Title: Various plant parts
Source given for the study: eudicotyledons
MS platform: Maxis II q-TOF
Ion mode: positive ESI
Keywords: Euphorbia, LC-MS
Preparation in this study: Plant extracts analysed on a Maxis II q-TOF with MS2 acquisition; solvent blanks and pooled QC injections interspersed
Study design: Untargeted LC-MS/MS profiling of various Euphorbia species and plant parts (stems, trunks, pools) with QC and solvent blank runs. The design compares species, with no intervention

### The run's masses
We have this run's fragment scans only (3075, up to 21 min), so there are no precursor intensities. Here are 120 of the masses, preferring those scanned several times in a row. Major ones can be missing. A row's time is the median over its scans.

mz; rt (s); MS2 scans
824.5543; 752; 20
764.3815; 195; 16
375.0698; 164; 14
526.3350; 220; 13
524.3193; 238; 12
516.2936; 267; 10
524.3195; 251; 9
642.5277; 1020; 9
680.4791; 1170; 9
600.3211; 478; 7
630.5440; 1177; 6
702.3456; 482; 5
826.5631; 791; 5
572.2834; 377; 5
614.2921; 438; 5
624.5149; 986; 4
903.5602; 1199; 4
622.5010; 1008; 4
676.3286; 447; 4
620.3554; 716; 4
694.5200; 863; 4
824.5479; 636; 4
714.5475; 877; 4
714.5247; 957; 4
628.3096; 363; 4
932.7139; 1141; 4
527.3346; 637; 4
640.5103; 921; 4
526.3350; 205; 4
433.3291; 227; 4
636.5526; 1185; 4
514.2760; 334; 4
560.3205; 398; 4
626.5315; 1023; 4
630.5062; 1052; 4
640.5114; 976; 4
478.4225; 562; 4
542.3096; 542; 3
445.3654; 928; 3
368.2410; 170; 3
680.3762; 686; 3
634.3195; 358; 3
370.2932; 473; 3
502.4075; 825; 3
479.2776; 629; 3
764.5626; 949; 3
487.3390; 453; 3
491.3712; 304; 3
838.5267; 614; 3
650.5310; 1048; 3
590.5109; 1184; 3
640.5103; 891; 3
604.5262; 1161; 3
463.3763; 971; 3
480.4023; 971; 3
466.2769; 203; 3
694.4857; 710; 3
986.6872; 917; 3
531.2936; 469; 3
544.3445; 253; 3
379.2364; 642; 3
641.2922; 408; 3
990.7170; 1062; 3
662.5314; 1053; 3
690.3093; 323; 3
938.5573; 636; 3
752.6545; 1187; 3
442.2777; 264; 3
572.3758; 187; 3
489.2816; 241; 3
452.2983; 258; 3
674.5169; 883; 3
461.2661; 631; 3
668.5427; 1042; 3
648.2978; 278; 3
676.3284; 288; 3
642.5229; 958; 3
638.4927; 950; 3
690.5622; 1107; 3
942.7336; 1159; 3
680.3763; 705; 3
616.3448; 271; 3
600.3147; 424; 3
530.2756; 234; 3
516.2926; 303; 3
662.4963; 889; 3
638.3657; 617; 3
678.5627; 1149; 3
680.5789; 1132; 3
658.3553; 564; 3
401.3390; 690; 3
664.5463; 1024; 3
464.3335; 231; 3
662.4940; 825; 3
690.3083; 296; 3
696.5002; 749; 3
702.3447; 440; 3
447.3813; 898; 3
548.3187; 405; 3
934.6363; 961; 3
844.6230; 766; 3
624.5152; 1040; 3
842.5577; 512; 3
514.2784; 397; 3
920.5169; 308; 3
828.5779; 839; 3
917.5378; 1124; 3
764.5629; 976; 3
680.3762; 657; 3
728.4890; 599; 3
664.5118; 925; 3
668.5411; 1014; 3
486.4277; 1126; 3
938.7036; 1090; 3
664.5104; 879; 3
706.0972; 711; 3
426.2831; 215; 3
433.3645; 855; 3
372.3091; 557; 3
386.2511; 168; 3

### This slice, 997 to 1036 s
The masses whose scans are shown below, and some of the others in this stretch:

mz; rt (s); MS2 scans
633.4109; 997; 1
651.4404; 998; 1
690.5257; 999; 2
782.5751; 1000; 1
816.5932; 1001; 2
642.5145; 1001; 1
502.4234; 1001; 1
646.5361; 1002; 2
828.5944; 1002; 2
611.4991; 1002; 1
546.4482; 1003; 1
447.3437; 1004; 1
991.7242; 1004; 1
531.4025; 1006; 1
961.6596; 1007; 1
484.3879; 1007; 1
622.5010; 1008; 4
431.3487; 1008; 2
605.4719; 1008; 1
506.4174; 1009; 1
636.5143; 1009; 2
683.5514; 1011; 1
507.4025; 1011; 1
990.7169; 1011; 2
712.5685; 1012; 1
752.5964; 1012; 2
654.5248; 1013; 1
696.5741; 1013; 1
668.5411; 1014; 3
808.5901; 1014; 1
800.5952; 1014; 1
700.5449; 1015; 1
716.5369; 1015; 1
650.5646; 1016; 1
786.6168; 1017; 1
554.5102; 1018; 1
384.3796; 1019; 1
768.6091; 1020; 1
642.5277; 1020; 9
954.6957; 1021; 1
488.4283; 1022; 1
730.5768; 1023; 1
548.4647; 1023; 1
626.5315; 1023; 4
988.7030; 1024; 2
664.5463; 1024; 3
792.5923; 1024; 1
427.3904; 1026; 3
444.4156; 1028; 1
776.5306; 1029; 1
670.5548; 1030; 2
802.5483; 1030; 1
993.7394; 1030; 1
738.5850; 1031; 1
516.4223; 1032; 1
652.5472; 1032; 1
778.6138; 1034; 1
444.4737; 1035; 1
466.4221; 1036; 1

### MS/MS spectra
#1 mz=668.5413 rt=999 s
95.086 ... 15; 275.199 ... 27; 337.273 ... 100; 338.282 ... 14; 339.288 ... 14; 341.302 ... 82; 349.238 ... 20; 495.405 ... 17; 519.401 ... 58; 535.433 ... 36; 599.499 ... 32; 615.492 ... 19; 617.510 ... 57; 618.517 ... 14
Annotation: Tentative composition C39H74NO7+.
Assigned peaks: 535.433 C33H59O5+ (loss of C6H15NO2) | 495.405 C30H55O5+ (loss of C9H19NO2) | 349.238 C21H33O4+ | 341.302 C21H41O3+ | 339.288 C21H39O3+ | 338.282 C24H36N+ | 337.273 C21H37O3+ | 275.199 C18H27O2+ | 95.086 C7H11+

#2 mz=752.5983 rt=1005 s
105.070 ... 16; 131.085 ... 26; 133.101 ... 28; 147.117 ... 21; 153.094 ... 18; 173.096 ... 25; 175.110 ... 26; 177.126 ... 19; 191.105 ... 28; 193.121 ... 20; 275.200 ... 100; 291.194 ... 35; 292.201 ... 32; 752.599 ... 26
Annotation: Small ions: 131.085 C10H11+, 105.070 C8H9+.

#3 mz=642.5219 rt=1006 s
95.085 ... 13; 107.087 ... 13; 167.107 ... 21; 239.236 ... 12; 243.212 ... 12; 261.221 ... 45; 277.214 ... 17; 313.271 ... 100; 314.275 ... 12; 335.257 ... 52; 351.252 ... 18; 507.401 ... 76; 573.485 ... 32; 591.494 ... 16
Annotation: Tentative composition C37H72NO7+. This scan alone may not settle the call.
Assigned peaks: 351.252 C21H35O4+ | 335.257 C21H35O3+ | 313.271 C19H37O3+ | 277.214 C18H29O2+ | 261.221 C18H29O+ | 239.236 C16H31O+ | 167.107 C10H15O2+ | 95.085 C7H11+

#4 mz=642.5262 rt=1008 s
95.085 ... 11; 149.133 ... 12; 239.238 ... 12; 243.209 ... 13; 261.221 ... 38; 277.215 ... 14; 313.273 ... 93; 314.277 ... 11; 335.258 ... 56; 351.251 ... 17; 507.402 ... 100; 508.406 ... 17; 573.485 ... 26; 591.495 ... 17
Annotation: Tentative composition C37H72NO7+. This scan alone may not settle the call.
Assigned peaks: 351.251 C21H35O4+ | 335.258 C21H35O3+ | 313.273 C19H37O3+ | 277.215 C18H29O2+ | 261.221 C18H29O+ | 243.209 C18H27+ | 149.133 C11H17+ | 95.085 C7H11+

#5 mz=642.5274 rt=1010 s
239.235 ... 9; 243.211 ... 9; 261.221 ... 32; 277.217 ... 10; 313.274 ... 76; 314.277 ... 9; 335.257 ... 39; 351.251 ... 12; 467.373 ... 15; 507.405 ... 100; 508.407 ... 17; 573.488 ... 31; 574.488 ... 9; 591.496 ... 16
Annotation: Tentative composition C37H72NO7+. This scan alone may not settle the call.
Assigned peaks: 467.373 C28H51O5+ (loss of C9H21NO2) | 351.251 C21H35O4+ | 335.257 C21H35O3+ | 313.274 C19H37O3+ | 277.217 C18H29O2+ | 261.221 C18H29O+ | 243.211 C18H27+

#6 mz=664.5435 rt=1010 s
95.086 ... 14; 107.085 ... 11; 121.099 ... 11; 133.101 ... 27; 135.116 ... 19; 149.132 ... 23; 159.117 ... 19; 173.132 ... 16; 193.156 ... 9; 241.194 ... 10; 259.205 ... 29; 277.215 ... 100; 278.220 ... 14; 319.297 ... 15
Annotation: Small ions: 173.132 C13H17+, 149.132 C11H17+, 107.085 C8H11+, 95.086 C7H11+. Candidate ion formulas, none certain: C35H74N3O8+, score 0.20.

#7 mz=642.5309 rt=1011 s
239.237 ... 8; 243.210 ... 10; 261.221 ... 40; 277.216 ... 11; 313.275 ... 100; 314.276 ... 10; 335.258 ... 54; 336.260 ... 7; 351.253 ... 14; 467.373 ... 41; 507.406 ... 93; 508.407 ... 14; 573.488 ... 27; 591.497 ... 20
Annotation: No confident match or formula.

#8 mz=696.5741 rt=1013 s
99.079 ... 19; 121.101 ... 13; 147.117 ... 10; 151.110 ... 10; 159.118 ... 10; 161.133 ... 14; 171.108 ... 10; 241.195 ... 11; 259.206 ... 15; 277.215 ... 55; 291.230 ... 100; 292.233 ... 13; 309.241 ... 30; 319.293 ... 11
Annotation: Not annotated.

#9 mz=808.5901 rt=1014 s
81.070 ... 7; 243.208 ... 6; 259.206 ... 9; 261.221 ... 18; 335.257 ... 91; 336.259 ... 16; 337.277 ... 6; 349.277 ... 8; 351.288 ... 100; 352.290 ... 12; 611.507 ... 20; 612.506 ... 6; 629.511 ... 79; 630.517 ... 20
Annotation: The ion is best explained as C46H82NO10+.
Assigned peaks: 629.511 C40H69O5+ (loss of C6H13NO5) | 351.288 C22H39O3+ | 335.257 C21H35O3+ | 261.221 C18H29O+ | 259.206 C18H27O+ | 81.070 C6H9+

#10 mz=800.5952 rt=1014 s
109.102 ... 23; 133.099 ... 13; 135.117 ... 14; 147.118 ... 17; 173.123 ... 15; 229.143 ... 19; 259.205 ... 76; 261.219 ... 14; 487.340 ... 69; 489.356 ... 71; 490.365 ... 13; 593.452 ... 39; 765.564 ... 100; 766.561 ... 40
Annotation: Neutral losses: H2O + NH3 to 765.564. Small ions: 109.102 C8H13+.

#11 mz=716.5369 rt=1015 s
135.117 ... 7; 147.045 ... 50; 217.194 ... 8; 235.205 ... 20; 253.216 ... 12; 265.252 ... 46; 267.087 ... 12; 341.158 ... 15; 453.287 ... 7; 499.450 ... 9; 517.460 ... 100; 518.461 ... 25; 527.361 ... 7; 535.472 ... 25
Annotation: No annotation.

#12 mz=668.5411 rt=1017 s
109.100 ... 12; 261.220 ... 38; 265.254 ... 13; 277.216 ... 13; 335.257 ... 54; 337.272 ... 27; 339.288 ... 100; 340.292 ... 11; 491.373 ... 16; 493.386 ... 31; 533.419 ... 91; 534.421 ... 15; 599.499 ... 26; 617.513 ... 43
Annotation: Tentative composition C39H74NO7+.
Assigned peaks: 493.386 C30H53O5+ (loss of C9H21NO2) | 339.288 C21H39O3+ | 337.272 C21H37O3+ | 335.257 C21H35O3+ | 277.216 C18H29O2+ | 261.220 C18H29O+ | 109.100 C8H13+

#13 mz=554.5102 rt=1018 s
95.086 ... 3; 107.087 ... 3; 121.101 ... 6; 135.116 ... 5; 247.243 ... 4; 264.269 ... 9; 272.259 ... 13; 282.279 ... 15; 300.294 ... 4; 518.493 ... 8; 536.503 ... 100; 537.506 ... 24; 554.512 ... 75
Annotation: Ion C34H68NO4+, likely [M+H]+ of C34H67NO4; structure open. Likely class: Sphingolipids.
Assigned peaks: 554.512 precursor | 536.503 C34H66NO3+ (loss of H2O) | 518.493 C34H64NO2+ (loss of 2 H2O) | 282.279 C18H36NO+ | 272.259 C16H34NO2+ | 264.269 C18H34N+

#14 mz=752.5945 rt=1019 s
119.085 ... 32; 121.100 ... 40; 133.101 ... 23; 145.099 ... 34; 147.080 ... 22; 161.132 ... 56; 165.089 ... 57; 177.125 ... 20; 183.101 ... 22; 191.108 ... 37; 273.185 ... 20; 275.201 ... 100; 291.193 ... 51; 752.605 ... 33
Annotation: Small ions: 119.085 C9H11+.

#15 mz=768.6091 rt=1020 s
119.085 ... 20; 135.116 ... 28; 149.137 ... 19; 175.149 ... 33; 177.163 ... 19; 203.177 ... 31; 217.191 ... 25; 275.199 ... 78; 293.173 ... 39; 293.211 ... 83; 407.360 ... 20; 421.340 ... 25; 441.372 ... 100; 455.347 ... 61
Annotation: Tentative composition C48H82NO6+.
Assigned peaks: 441.372 C30H49O2+ | 293.211 C18H29O3+ | 293.173 C17H25O4+ | 275.199 C18H27O2+ | 177.163 C13H21+ | 175.149 C13H19+ | 119.085 C9H11+

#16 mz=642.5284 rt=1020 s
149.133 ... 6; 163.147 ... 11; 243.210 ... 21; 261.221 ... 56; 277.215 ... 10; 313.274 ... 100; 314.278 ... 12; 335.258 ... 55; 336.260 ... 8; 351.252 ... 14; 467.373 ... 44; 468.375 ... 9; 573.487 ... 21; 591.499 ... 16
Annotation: Tentative composition C37H72NO7+. This scan alone may not settle the call.
Assigned peaks: 467.373 C28H51O5+ (loss of C9H21NO2) | 351.252 C21H35O4+ | 335.258 C21H35O3+ | 313.274 C19H37O3+ | 277.215 C18H29O2+ | 261.221 C18H29O+ | 243.210 C18H27+ | 163.147 C12H19+

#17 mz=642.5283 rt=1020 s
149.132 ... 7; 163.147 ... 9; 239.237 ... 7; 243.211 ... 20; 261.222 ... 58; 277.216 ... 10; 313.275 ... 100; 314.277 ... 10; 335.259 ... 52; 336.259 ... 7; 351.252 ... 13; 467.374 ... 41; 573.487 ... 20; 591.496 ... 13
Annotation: Tentative composition C37H72NO7+. This scan alone may not settle the call.
Assigned peaks: 467.374 C28H51O5+ (loss of C9H21NO2) | 351.252 C21H35O4+ | 335.259 C21H35O3+ | 313.275 C19H37O3+ | 277.216 C18H29O2+ | 261.222 C18H29O+ | 243.211 C18H27+ | 239.237 C16H31O+ | 163.147 C12H19+ | 149.132 C11H17+

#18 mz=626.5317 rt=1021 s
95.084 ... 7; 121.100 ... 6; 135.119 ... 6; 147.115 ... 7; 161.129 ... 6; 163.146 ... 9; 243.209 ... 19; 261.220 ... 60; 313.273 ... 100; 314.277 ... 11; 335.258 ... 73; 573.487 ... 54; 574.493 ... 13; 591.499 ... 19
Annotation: Tentative composition C37H72NO6+.
Assigned peaks: 591.499 C37H67O5+ (loss of H2O + NH3) | 573.487 C37H65O4+ (loss of 2 H2O + NH3) | 335.258 C21H35O3+ | 313.273 C19H37O3+ | 261.220 C18H29O+ | 243.209 C18H27+ | 95.084 C7H11+

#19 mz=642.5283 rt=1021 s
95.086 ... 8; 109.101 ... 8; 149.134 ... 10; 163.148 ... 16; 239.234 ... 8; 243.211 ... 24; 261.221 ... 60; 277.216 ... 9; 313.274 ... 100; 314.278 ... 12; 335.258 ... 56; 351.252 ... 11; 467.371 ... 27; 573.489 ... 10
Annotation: Ion C37H72NO7+, likely [M+NH4]+ of C37H68O7; structure open. This scan alone may not settle the call.
Assigned peaks: 467.371 C28H51O5+ (loss of C9H21NO2) | 351.252 C21H35O4+ | 335.258 C21H35O3+ | 313.274 C19H37O3+ | 277.216 C18H29O2+ | 261.221 C18H29O+ | 243.211 C18H27+ | 163.148 C12H19+ | 109.101 C8H13+ | 95.086 C7H11+

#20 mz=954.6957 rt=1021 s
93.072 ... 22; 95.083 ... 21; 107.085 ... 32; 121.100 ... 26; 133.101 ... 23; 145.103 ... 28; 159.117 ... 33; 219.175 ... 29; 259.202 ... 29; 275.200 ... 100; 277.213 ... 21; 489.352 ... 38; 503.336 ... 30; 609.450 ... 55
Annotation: Small ions: 107.085 C8H11+.

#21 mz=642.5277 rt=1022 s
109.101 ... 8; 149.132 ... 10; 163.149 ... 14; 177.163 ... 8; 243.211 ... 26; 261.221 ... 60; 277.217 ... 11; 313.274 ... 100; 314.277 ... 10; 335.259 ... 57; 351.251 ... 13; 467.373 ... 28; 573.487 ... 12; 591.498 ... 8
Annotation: Tentative composition C37H72NO7+. This scan alone may not settle the call.
Assigned peaks: 467.373 C28H51O5+ (loss of C9H21NO2) | 351.251 C21H35O4+ | 313.274 C19H37O3+ | 277.217 C18H29O2+ | 261.221 C18H29O+ | 243.211 C18H27+ | 177.163 C13H21+ | 149.132 C11H17+ | 109.101 C8H13+

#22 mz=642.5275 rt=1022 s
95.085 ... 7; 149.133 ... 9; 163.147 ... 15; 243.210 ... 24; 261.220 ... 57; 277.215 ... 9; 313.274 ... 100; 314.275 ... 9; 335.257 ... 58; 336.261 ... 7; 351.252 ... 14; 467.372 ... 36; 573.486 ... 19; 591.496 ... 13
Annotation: Ion C37H72NO7+, likely [M+NH4]+ of C37H68O7; structure open. This scan alone may not settle the call.
Assigned peaks: 467.372 C28H51O5+ (loss of C9H21NO2) | 351.252 C21H35O4+ | 335.257 C21H35O3+ | 313.274 C19H37O3+ | 277.215 C18H29O2+ | 261.220 C18H29O+ | 243.210 C18H27+ | 163.147 C12H19+ | 149.133 C11H17+ | 95.085 C7H11+

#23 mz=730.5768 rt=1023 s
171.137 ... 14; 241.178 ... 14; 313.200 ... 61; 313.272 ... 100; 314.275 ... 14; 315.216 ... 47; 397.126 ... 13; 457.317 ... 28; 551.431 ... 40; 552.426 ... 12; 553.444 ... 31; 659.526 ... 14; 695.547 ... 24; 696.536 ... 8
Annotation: Ion C41H80NO9+, likely [M+NH4]+ of C41H76O9; structure open.
Assigned peaks: 696.536 C40H74NO8+ | 695.547 C41H75O8+ (loss of H2O + NH3) | 659.526 C41H71O6+ | 553.444 C33H61O6+ (loss of C8H19NO3) | 457.317 C25H45O7+ | 315.216 C17H31O5+ | 313.272 C19H37O3+ | 313.200 C17H29O5+ | 241.178 C14H25O3+ | 171.137 C10H19O2+

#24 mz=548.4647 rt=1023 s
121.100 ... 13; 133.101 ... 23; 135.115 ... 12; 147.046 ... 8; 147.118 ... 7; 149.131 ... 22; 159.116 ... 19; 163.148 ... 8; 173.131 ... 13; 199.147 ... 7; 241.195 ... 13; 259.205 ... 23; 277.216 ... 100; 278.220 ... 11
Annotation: Tentatively 9-octanoyloxyhexacosa-14,17,20,23-tetraenoic acid, CCC=CCC=CCC=CCC=CCCCCC(CCCCCCCC(=O)O)OC(=O)CCCCCCC or a related isomer (C34H58O4, [M+NH4]+). Likely class: Fatty Acyls.
Assigned peaks: 277.216 C18H29O2+ | 259.205 C18H27O+ | 241.195 C18H25+ | 199.147 C15H19+ | 173.131 C13H17+ | 163.148 C12H19+ | 149.131 C11H17+

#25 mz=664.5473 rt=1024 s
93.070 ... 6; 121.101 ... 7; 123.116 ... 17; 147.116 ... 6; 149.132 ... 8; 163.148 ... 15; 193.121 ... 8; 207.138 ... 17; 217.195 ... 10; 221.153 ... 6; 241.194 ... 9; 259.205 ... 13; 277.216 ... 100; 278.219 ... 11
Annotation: Candidate ion formulas, none certain: C40H74NO6+, score 0.82. Top candidate: [M+NH4]+ of C40H70O6. Under C40H74NO6+: fragments: 277.216 C18H29O2+, 259.205 C18H27O+, 241.194 C18H25+, 221.153 C14H21O2+, 217.195 C16H25+, 207.138 C13H19O2+, 193.121 C12H17O2+, 163.148 C12H19+, 149.132 C11H17+, 123.116 C9H15+, 93.070 C7H9+.

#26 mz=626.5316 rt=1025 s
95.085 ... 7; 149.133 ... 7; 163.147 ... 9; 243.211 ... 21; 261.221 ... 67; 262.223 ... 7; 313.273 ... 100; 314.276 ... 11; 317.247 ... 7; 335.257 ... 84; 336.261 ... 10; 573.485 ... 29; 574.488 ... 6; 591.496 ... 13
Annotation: Tentative composition C37H72NO6+.
Assigned peaks: 591.496 C37H67O5+ (loss of H2O + NH3) | 573.485 C37H65O4+ (loss of 2 H2O + NH3) | 335.257 C21H35O3+ | 317.247 C21H33O2+ | 313.273 C19H37O3+ | 261.221 C18H29O+ | 243.211 C18H27+ | 163.147 C12H19+ | 149.133 C11H17+ | 95.085 C7H11+

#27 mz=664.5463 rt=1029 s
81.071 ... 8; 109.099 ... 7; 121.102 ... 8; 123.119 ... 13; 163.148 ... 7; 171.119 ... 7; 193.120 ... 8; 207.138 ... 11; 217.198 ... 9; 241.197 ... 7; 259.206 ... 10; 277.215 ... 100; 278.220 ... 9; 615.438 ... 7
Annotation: Small ions: 163.148 C12H19+.

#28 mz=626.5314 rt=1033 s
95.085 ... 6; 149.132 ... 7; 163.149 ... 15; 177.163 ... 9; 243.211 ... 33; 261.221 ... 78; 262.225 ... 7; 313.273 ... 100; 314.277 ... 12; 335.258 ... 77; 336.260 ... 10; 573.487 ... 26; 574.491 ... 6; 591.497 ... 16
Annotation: Tentative composition C37H72NO6+.
Assigned peaks: 591.497 C37H67O5+ (loss of H2O + NH3) | 573.487 C37H65O4+ (loss of 2 H2O + NH3) | 335.258 C21H35O3+ | 313.273 C19H37O3+ | 261.221 C18H29O+ | 243.211 C18H27+ | 177.163 C13H21+ | 163.149 C12H19+ | 149.132 C11H17+ | 95.085 C7H11+

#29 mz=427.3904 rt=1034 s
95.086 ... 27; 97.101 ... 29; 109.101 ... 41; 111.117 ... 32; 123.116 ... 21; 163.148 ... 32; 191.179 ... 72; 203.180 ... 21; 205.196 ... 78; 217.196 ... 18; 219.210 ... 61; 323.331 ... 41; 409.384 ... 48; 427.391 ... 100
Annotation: Ion C30H51O+, likely [M+H]+ of C30H50O; structure open. Likely class: Prenol lipids.
Assigned peaks: 427.391 precursor | 409.384 C30H49+ (loss of H2O) | 323.331 C22H43O+ (loss of C8H8) | 219.210 C16H27+ | 203.180 C15H23+ | 191.179 C14H23+ | 163.148 C12H19+ | 123.116 C9H15+ | 111.117 C8H15+ | 109.101 C8H13+ | 97.101 C7H13+ | 95.086 C7H11+

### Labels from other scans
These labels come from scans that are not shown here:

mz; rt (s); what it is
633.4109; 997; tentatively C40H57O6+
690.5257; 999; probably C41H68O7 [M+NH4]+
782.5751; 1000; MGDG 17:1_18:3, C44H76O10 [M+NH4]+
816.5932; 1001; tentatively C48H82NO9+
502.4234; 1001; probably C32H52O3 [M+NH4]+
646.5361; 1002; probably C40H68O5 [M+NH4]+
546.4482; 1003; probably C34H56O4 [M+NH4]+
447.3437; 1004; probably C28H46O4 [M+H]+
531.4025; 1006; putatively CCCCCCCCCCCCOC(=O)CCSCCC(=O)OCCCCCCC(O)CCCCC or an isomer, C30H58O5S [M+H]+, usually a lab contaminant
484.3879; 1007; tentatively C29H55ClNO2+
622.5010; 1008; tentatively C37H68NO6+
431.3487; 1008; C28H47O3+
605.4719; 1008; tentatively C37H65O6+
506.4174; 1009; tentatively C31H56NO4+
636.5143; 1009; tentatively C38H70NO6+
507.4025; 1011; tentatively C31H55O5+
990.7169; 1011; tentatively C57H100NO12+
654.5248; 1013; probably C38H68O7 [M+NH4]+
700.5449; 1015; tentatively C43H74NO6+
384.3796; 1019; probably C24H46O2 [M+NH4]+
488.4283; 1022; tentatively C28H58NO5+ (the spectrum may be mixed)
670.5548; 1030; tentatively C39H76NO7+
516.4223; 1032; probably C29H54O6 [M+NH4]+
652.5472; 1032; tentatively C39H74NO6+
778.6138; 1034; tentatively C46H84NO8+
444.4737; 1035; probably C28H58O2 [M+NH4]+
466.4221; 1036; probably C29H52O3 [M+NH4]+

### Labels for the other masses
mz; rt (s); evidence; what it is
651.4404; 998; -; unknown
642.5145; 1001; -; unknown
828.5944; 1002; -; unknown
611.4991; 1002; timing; probably [M+H-H2O]+ of the molecule that gives 646.5361 (C40H68O5)
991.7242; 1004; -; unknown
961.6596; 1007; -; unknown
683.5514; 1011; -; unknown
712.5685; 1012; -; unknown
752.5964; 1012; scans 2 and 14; unknown
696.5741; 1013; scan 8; unknown
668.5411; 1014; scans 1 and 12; tentatively C39H74NO7+
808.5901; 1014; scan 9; C46H82NO10+
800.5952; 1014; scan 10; unknown
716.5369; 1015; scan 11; unknown
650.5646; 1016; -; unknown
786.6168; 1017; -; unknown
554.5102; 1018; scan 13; probably C34H67NO4 [M+H]+
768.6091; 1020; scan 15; tentatively C48H82NO6+
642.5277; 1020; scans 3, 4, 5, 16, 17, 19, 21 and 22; probably C37H68O7 [M+NH4]+
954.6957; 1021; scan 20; unknown
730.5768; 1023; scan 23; probably C41H76O9 [M+NH4]+
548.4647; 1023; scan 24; tentatively 9-octanoyloxyhexacosa-14,17,20,23-tetraenoic acid or an isomer, C34H58O4 [M+NH4]+
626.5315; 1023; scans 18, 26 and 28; tentatively C37H72NO6+
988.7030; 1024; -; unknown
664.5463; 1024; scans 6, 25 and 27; unknown
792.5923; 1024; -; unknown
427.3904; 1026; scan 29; probably C30H50O [M+H]+
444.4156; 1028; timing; probably [M+NH4]+ of the molecule that gives 427.3904 (C30H50O)
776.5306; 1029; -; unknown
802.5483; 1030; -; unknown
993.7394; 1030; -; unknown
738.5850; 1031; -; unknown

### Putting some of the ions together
- At 1002 s, 2 masses probably come from one molecule, C40H68O5: 646.5361 [M+NH4]+ and 611.4991 [M+H-H2O]+.
- At 1026 s, 2 masses probably come from one molecule, C30H50O: 427.3904 [M+H]+ and 444.4156 [M+NH4]+.